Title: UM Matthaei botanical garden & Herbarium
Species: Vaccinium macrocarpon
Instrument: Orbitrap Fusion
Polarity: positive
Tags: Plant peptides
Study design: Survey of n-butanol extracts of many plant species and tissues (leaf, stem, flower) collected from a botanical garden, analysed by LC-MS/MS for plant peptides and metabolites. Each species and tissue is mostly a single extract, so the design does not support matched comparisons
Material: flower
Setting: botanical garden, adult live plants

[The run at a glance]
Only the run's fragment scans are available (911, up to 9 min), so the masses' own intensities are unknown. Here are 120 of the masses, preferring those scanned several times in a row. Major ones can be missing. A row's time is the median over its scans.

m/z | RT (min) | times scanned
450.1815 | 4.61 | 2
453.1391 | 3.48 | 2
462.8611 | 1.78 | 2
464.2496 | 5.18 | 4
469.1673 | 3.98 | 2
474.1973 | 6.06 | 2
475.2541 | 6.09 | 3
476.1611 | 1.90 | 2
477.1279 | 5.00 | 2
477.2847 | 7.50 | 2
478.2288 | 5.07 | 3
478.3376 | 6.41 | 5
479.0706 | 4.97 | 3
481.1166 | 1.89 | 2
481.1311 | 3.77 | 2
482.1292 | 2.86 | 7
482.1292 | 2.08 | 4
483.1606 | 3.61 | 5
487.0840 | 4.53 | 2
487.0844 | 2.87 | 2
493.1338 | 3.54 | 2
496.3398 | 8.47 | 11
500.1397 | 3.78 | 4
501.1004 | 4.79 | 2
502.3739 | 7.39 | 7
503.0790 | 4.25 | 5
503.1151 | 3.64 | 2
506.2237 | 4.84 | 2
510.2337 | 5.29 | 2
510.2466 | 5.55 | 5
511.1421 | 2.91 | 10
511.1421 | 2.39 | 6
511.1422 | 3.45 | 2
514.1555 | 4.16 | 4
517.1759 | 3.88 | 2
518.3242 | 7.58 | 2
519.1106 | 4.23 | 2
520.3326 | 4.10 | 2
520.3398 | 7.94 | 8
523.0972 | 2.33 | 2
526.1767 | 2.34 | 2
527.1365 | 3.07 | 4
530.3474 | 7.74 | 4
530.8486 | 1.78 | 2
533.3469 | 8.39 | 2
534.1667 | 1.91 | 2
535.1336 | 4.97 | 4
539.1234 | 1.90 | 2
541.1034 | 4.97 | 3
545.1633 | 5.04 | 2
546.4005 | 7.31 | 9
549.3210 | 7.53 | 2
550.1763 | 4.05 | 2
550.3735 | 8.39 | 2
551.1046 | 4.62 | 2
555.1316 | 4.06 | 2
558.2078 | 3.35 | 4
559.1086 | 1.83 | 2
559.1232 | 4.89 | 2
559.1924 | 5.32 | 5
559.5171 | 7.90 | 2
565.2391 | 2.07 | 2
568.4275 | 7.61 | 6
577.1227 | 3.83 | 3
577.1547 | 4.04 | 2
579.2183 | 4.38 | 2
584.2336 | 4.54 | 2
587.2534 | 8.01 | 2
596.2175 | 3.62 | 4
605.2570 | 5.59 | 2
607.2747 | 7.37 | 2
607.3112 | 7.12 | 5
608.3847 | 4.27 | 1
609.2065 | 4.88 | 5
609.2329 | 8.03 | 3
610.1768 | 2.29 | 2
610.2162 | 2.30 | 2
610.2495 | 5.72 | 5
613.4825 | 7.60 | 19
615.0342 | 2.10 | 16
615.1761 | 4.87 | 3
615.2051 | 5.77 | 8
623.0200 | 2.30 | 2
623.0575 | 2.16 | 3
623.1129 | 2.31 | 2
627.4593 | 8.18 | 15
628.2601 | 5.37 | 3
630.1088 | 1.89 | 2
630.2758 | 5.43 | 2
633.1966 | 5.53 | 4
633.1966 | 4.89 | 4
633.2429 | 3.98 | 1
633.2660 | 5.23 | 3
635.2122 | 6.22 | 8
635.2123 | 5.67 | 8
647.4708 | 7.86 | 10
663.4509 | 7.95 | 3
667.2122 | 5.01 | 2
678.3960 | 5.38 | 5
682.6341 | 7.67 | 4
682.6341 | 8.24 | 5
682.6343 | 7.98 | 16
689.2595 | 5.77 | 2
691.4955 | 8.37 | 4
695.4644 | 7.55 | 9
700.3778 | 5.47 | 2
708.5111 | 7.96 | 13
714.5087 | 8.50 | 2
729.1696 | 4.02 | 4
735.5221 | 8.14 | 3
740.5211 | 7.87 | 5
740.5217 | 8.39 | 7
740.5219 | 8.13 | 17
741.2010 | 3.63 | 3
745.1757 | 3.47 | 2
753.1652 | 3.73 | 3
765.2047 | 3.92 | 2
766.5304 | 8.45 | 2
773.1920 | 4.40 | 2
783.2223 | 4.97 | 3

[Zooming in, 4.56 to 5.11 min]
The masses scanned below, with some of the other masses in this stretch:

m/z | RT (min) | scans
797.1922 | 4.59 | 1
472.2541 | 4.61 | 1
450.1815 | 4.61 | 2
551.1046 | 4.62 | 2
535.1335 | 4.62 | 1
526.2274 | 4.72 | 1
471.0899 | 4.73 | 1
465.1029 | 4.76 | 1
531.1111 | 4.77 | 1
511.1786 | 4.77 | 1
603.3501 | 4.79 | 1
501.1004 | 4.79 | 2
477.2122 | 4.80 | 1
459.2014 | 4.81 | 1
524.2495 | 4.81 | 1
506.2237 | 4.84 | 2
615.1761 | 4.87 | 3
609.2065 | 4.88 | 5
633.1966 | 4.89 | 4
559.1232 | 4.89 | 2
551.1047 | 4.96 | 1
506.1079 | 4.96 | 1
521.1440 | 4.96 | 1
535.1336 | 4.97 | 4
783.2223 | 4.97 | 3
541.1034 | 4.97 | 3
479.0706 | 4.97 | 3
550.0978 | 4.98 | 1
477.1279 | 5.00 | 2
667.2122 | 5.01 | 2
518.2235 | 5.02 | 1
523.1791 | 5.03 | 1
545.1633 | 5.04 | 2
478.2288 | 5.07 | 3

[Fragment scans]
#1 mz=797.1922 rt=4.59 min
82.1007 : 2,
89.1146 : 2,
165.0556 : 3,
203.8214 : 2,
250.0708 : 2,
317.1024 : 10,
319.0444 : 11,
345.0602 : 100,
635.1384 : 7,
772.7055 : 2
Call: Ion formula probably C35H39O21+. What was isolated is the M+2 isotope of that ion.

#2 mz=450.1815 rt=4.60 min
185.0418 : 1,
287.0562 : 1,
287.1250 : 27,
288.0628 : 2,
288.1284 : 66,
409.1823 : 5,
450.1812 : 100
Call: Ion formula probably C21H30NaO9+. What was isolated is the M+1 isotope of that ion.

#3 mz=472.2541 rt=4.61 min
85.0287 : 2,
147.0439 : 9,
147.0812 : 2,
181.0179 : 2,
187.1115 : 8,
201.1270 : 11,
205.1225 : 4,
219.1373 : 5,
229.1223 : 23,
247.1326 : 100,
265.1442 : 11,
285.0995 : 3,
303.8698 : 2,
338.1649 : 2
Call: C23H38NO9+; most likely C23H34O9 as [M+NH4]+. No structure assigned. Class: Prenol lipids.
Peak assignments:
  265.1442 = C15H21O4+
  247.1326 = C15H19O3+
  229.1223 = C15H17O2+
  219.1373 = C14H19O2+
  201.1270 = C14H17O+
  187.1115 = C13H15O+
  147.0439 = C9H7O2+

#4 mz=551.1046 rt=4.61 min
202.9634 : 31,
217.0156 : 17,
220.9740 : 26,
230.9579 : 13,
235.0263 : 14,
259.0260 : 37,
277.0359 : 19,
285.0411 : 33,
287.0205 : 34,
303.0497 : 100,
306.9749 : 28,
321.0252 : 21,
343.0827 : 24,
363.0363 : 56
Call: Ion formula probably C24H23O15+. A better scan would help confirm this.

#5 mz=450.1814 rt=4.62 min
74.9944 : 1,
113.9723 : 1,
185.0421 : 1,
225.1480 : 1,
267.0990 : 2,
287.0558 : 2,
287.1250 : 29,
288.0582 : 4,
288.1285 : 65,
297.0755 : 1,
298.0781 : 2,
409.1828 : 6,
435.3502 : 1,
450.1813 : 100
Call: Ion formula probably C21H30NaO9+. What was isolated is the M+1 isotope of that ion.

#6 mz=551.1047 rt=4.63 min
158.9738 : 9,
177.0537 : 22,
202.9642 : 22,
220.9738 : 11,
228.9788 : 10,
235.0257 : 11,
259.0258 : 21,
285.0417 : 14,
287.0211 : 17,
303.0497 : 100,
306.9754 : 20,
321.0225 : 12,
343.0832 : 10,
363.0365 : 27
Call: Ion formula probably C24H23O15+.

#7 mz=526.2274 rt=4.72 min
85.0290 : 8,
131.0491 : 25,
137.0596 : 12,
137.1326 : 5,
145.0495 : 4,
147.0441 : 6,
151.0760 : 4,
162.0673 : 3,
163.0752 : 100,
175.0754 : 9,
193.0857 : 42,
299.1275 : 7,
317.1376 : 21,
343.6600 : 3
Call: C25H36NO11+; most likely C25H32O11 as [M+NH4]+. No structure assigned.
Peak assignments:
  299.1275 = C18H19O4+
  193.0857 = C11H13O3+
  175.0754 = C11H11O2+
  163.0752 = C10H11O2+
  147.0441 = C9H7O2+
  137.1326 = C10H17+
  137.0596 = C8H9O2+
  131.0491 = C9H7O+
  85.0290 = C4H5O2+
Chance of each structure for C25H32O11 [M+NH4]+:
  4,7'-Epoxy-3'-methoxy-4',5,9,9'-lignanetetrol 9'-glucoside, COc1cc(C2Oc3c(O)cc(CCCO)cc3C2COC2OC(CO)C(O)C(O)C2O)ccc1O 6%
  COc1cc(C2Oc3cc(CCCO)ccc3OC2COC2OC(CO)C(O)C(O)C2O)ccc1O (in silico) 4%
  none of these 90%

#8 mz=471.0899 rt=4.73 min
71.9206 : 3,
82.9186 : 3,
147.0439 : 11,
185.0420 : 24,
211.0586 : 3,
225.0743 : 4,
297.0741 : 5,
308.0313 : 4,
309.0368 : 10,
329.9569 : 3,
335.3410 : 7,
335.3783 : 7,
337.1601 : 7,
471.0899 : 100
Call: [M+Na]+ of C21H20O11; a weak lead is Kaempferol-3-O-glucoside, O=c1c(OC2OC(CO)C(O)C(O)C2O)c(-c2ccc(O)cc2)oc2cc(O)cc(O)c12 or something close to it.
Peak assignments:
  471.0899 = C21H20NaO11+ precursor
  309.0368 = C15H10NaO6+
  297.0741 = C15H14NaO5+
  225.0743 = C9H14NaO5+
  211.0586 = C8H12NaO5+
  185.0420 = C6H10NaO5+
  147.0439 = C9H7O2+
Chance of each structure for C21H20O11 [M+Na]+:
  Kaempferol-3-O-glucoside, O=c1c(OC2OC(CO)C(O)C(O)C2O)c(-c2ccc(O)cc2)oc2cc(O)cc(O)c12 33%
  COc1cc(OC2OC(CO)C(O)C(O)C2O)cc2oc(=O)c3ccc4c(c3c12)OCO4 4%
  none of these 63%

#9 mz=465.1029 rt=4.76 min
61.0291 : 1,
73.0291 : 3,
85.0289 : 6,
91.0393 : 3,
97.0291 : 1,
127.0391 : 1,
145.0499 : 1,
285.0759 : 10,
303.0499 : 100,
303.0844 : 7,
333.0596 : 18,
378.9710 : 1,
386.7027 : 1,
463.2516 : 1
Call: Ion formula C21H21O12+; adduct and structure open. Class: Flavonoids.
Peak assignments:
  303.0499 = C15H11O7+
  285.0759 = C16H13O5+
  85.0289 = C4H5O2+

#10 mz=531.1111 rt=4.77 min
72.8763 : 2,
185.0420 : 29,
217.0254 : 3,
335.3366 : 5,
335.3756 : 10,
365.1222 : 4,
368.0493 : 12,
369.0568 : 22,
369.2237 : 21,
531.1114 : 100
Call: [M+Na]+ of C23H24O13; probably Syringetin-3-O-glucoside, COc1cc(-c2oc3cc(O)cc(O)c3c(=O)c2OC2OC(CO)C(O)C(O)C2O)cc(OC)c1O or a near isomer.

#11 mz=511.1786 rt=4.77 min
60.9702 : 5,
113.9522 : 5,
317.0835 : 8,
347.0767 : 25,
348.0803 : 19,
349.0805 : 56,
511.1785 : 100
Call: Ion formula probably C22H32NaO12+. A better scan would help confirm this.

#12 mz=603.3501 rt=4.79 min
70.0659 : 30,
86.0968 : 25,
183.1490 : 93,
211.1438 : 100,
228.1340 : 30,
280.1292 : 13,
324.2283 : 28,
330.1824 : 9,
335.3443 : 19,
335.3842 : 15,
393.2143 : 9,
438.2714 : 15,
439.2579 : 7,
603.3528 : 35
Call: Ion formula probably C30H47N6O7+.
Peak assignments:
  603.3528 = C30H47N6O7+ precursor
  438.2714 = C21H36N5O5+
  393.2143 = C19H29N4O5+
  330.1824 = C18H24N3O3+
  324.2283 = C17H30N3O3+
  280.1292 = C13H18N3O4+
  228.1340 = C10H18N3O3+
  211.1438 = C11H19N2O2+
  183.1490 = C10H19N2O+
  86.0968 = C5H12N+
  70.0659 = C4H8N+

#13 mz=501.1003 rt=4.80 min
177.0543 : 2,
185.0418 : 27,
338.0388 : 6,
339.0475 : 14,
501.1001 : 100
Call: [M+Na]+ of C22H22O12; a weak lead is Isorhamnetin-3-O-glucoside, COc1cc(-c2oc3cc(O)cc(O)c3c(=O)c2OC2OC(CO)C(O)C(O)C2O)ccc1O or something close to it. Class: Flavonoids.
Peak assignments:
  501.1001 = C22H22NaO12+ precursor
  339.0475 = C16H12NaO7+
  185.0418 = C6H10NaO5+
  177.0543 = C10H9O3+

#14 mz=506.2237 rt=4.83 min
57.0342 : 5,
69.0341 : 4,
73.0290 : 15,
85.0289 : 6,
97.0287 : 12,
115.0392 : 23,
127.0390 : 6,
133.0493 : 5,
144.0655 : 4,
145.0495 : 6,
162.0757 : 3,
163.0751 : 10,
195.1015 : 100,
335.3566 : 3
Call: Level 3: related to the [M+NH4]+ ion of Gaultherin, COC(=O)c1ccccc1OC1OC(COC2OCC(O)C(O)C2O)C(O)C(O)C1O, with +C3H6 (+42.0470 Da). Likely C22H32O12, observed as [M+NH4]+. The scaffold is a hypothesis.
Peak assignments:
  195.1015 = C11H15O3+
  163.0751 = C10H11O2+
  145.0495 = C6H9O4+
  133.0493 = C5H9O4+
  127.0390 = C6H7O3+
  115.0392 = C5H7O3+
  97.0287 = C5H5O2+
  85.0289 = C4H5O2+
  73.0290 = C3H5O2+
  69.0341 = C4H5O+
  57.0342 = C3H5O+

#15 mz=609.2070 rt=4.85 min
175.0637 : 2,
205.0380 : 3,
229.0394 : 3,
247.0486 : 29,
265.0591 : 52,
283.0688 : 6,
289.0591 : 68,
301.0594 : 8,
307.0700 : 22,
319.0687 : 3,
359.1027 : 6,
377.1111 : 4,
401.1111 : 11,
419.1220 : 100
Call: Tentative formulas, best first: C31H33N2O11+ 0.11.

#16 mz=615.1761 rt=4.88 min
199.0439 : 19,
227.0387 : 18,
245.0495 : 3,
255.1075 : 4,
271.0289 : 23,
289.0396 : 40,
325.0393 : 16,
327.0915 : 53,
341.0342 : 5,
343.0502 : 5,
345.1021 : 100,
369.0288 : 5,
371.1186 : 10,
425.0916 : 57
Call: Tentative formulas, best first: C27H37O12P2+ 0.09.

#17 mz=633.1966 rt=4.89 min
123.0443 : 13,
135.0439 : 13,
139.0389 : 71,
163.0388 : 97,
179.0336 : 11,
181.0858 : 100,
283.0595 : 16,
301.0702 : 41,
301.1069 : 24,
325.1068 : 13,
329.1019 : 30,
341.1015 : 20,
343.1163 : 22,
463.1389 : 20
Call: C34H33O12+; most likely C34H32O12 as [M+H]+. No structure assigned.
Peak assignments:
  463.1389 = C26H23O8+
  341.1015 = C19H17O6+
  329.1019 = C18H17O6+
  325.1068 = C19H17O5+
  301.1069 = C17H17O5+
  301.0702 = C16H13O6+
  283.0595 = C16H11O5+
  181.0858 = C10H13O3+
  179.0336 = C9H7O4+
  163.0388 = C9H7O3+
  139.0389 = C7H7O3+
  135.0439 = C8H7O2+
  123.0443 = C7H7O2+

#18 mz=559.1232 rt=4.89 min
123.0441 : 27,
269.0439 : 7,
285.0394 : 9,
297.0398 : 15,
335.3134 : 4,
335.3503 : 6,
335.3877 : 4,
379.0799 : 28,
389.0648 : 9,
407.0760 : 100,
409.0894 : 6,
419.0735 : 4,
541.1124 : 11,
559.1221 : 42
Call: C30H23O11+; most likely C30H22O11 as [M+H]+. No structure assigned.
Peak assignments:
  559.1221 = C30H23O11+ precursor
  541.1124 = C30H21O10+ loss of H2O
  407.0760 = C22H15O8+
  389.0648 = C22H13O7+
  297.0398 = C16H9O6+
  285.0394 = C15H9O6+
  269.0439 = C15H9O5+
  123.0441 = C7H7O2+
Chance of each structure for C30H22O11 [M+H]+:
  Abiesinol A, O=C1Oc2cc(O)c3c(c2C12c1c(O)cc(O)cc1OC2c1ccc(O)cc1)OC(c1ccc(O)c(O)c1)C(O)C3 38%
  none of these 62%

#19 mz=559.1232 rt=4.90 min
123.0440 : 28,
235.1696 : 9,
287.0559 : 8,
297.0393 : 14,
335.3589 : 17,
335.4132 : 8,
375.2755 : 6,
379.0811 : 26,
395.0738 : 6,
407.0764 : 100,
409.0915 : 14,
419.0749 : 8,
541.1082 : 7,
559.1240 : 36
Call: C30H23O11+; most likely C30H22O11 as [M+H]+. No structure assigned.
Peak assignments:
  559.1240 = C30H23O11+ precursor
  409.0915 = C22H17O8+
  407.0764 = C22H15O8+
  379.0811 = C21H15O7+
  297.0393 = C16H9O6+
  287.0559 = C15H11O6+
  123.0440 = C7H7O2+
Chance of each structure for C30H22O11 [M+H]+:
  Abiesinol A, O=C1Oc2cc(O)c3c(c2C12c1c(O)cc(O)cc1OC2c1ccc(O)cc1)OC(c1ccc(O)c(O)c1)C(O)C3 38%
  none of these 62%

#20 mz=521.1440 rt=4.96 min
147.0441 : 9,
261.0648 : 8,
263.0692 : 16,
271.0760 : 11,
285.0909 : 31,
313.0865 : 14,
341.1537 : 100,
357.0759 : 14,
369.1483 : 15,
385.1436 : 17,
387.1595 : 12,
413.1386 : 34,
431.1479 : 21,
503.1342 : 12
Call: Ion formula probably C28H25O10+.
Peak assignments:
  503.1342 = C28H23O9+ loss of H2O
  413.1386 = C26H21O5+
  387.1595 = C25H23O4+
  385.1436 = C25H21O4+
  369.1483 = C25H21O3+
  357.0759 = C22H13O5+
  341.1537 = C24H21O2+
  313.0865 = C21H13O3+
  285.0909 = C20H13O2+
  271.0760 = C19H11O2+
  147.0441 = C9H7O2+

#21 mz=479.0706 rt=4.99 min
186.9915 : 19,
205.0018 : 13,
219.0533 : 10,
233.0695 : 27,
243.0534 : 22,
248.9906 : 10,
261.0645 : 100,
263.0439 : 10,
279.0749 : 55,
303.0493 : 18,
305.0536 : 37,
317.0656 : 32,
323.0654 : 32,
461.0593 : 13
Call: No annotation.

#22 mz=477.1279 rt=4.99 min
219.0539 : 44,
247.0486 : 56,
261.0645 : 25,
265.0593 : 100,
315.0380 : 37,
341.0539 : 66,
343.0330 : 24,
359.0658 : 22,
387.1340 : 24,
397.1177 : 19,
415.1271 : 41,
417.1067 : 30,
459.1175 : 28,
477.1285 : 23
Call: Neutral losses: H2O to 459.1175, C2H4O2 to 417.1067.

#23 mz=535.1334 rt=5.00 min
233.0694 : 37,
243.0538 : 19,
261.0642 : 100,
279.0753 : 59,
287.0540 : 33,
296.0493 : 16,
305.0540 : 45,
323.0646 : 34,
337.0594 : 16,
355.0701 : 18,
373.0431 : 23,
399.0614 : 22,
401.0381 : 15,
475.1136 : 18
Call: Neutral losses: C2H4O2 to 475.1136, C6H12O6 to 355.0701.

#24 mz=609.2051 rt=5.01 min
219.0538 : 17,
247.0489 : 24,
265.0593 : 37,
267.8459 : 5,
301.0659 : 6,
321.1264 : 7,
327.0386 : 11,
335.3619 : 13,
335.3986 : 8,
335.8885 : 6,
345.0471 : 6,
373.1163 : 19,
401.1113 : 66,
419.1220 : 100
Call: Tentative formulas, best first: C24H38N2O14P+ 0.11.

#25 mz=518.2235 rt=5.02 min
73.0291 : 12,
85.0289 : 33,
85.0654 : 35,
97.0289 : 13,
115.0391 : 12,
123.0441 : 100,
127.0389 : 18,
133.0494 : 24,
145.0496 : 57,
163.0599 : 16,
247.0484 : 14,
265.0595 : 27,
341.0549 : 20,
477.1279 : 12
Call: C23H36NO12+; most likely C23H32O12 as [M+NH4]+. No structure assigned.
Peak assignments:
  247.0484 = C12H9NO5+•
  163.0599 = C6H11O5+
  145.0496 = C6H9O4+
  133.0494 = C5H9O4+
  127.0389 = C6H7O3+
  123.0441 = C7H7O2+
  115.0391 = C5H7O3+
  97.0289 = C5H5O2+
  85.0654 = C5H9O+
  85.0289 = C4H5O2+
  73.0291 = C3H5O2+

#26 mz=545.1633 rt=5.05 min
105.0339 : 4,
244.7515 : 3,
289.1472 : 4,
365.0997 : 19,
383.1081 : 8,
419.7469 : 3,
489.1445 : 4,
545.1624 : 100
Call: Ion formula probably C25H30NaO12+.
Peak assignments:
  545.1624 = C25H30NaO12+ precursor
  365.0997 = C19H18NaO6+
  105.0339 = C7H5O+

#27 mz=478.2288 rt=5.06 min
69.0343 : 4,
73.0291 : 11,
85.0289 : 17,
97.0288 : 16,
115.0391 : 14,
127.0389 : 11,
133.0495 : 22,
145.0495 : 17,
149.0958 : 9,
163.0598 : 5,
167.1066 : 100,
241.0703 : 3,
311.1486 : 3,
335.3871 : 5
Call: C21H36NO11+; most likely C21H32O11 as [M+NH4]+. No structure assigned.
Peak assignments:
  167.1066 = C10H15O2+
  163.0598 = C6H11O5+
  149.0958 = C10H13O+
  145.0495 = C6H9O4+
  133.0495 = C5H9O4+
  127.0389 = C6H7O3+
  115.0391 = C5H7O3+
  97.0288 = C5H5O2+
  85.0289 = C4H5O2+
  73.0291 = C3H5O2+
Chance of each structure for C21H32O11 [M+NH4]+:
  C=C(C)C1CC=C(C(=O)OC2OC(COC3OCC(O)C(O)C3O)C(O)C(O)C2O)CC1 5%
  CC1(C)C2CC=C(C(=O)OC3OC(COC4OCC(O)C(O)C4O)C(O)C(O)C3O)C1C2 5%
  none of these 90%

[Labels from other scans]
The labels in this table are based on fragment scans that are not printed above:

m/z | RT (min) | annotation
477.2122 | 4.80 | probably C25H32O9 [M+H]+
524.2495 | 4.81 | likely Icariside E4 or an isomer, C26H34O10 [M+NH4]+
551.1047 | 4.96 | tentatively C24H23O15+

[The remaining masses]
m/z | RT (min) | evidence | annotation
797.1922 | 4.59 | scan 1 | perhaps an isotope peak of C35H39O21+
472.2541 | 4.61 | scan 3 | probably C23H34O9 [M+NH4]+
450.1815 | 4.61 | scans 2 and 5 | perhaps an isotope peak of C21H30NaO9+
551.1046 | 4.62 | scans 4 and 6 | tentatively C24H23O15+
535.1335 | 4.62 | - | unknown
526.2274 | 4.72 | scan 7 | probably C25H32O11 [M+NH4]+
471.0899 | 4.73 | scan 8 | tentatively Kaempferol-3-O-glucoside or an isomer, C21H20O11 [M+Na]+
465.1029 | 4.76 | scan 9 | C21H21O12+
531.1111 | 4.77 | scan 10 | likely Syringetin-3-O-glucoside or an isomer, C23H24O13 [M+Na]+
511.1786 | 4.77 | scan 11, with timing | probably [M+Na]+ of the molecule that gives 506.2237 (C22H32O12)
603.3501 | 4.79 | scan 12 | tentatively C30H47N6O7+
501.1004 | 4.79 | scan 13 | tentatively Isorhamnetin-3-O-glucoside or an isomer, C22H22O12 [M+Na]+
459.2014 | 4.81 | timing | probably [M+H-H2O]+ of the molecule that gives 477.2122 (C25H32O9)
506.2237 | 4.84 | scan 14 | probably C22H32O12 [M+NH4]+
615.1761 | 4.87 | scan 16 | unknown
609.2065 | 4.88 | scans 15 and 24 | unknown
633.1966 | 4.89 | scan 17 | probably C34H32O12 [M+H]+
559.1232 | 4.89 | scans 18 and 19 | probably C30H22O11 [M+H]+
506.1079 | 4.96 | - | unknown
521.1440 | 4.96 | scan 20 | tentatively C28H25O10+
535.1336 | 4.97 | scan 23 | unknown
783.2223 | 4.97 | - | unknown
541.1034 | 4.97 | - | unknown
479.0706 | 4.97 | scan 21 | unknown
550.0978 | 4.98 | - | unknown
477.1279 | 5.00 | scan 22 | unknown
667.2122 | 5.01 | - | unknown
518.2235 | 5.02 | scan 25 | probably C23H32O12 [M+NH4]+
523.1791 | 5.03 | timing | probably [M+Na]+ of the molecule that gives 518.2235 (C23H32O12)
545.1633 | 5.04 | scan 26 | tentatively C25H30NaO12+
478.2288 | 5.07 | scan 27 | probably C21H32O11 [M+NH4]+

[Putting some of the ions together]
- At 4.80 min, 2 masses probably come from one molecule, C25H32O9: 477.2122 [M+H]+ and 459.2014 [M+H-H2O]+.
- At 4.84 min, 2 masses probably come from one molecule, C22H32O12: 506.2237 [M+NH4]+ and 511.1786 [M+Na]+.
- At 5.02 min, 2 masses probably come from one molecule, C23H32O12: 518.2235 [M+NH4]+ and 523.1791 [M+Na]+.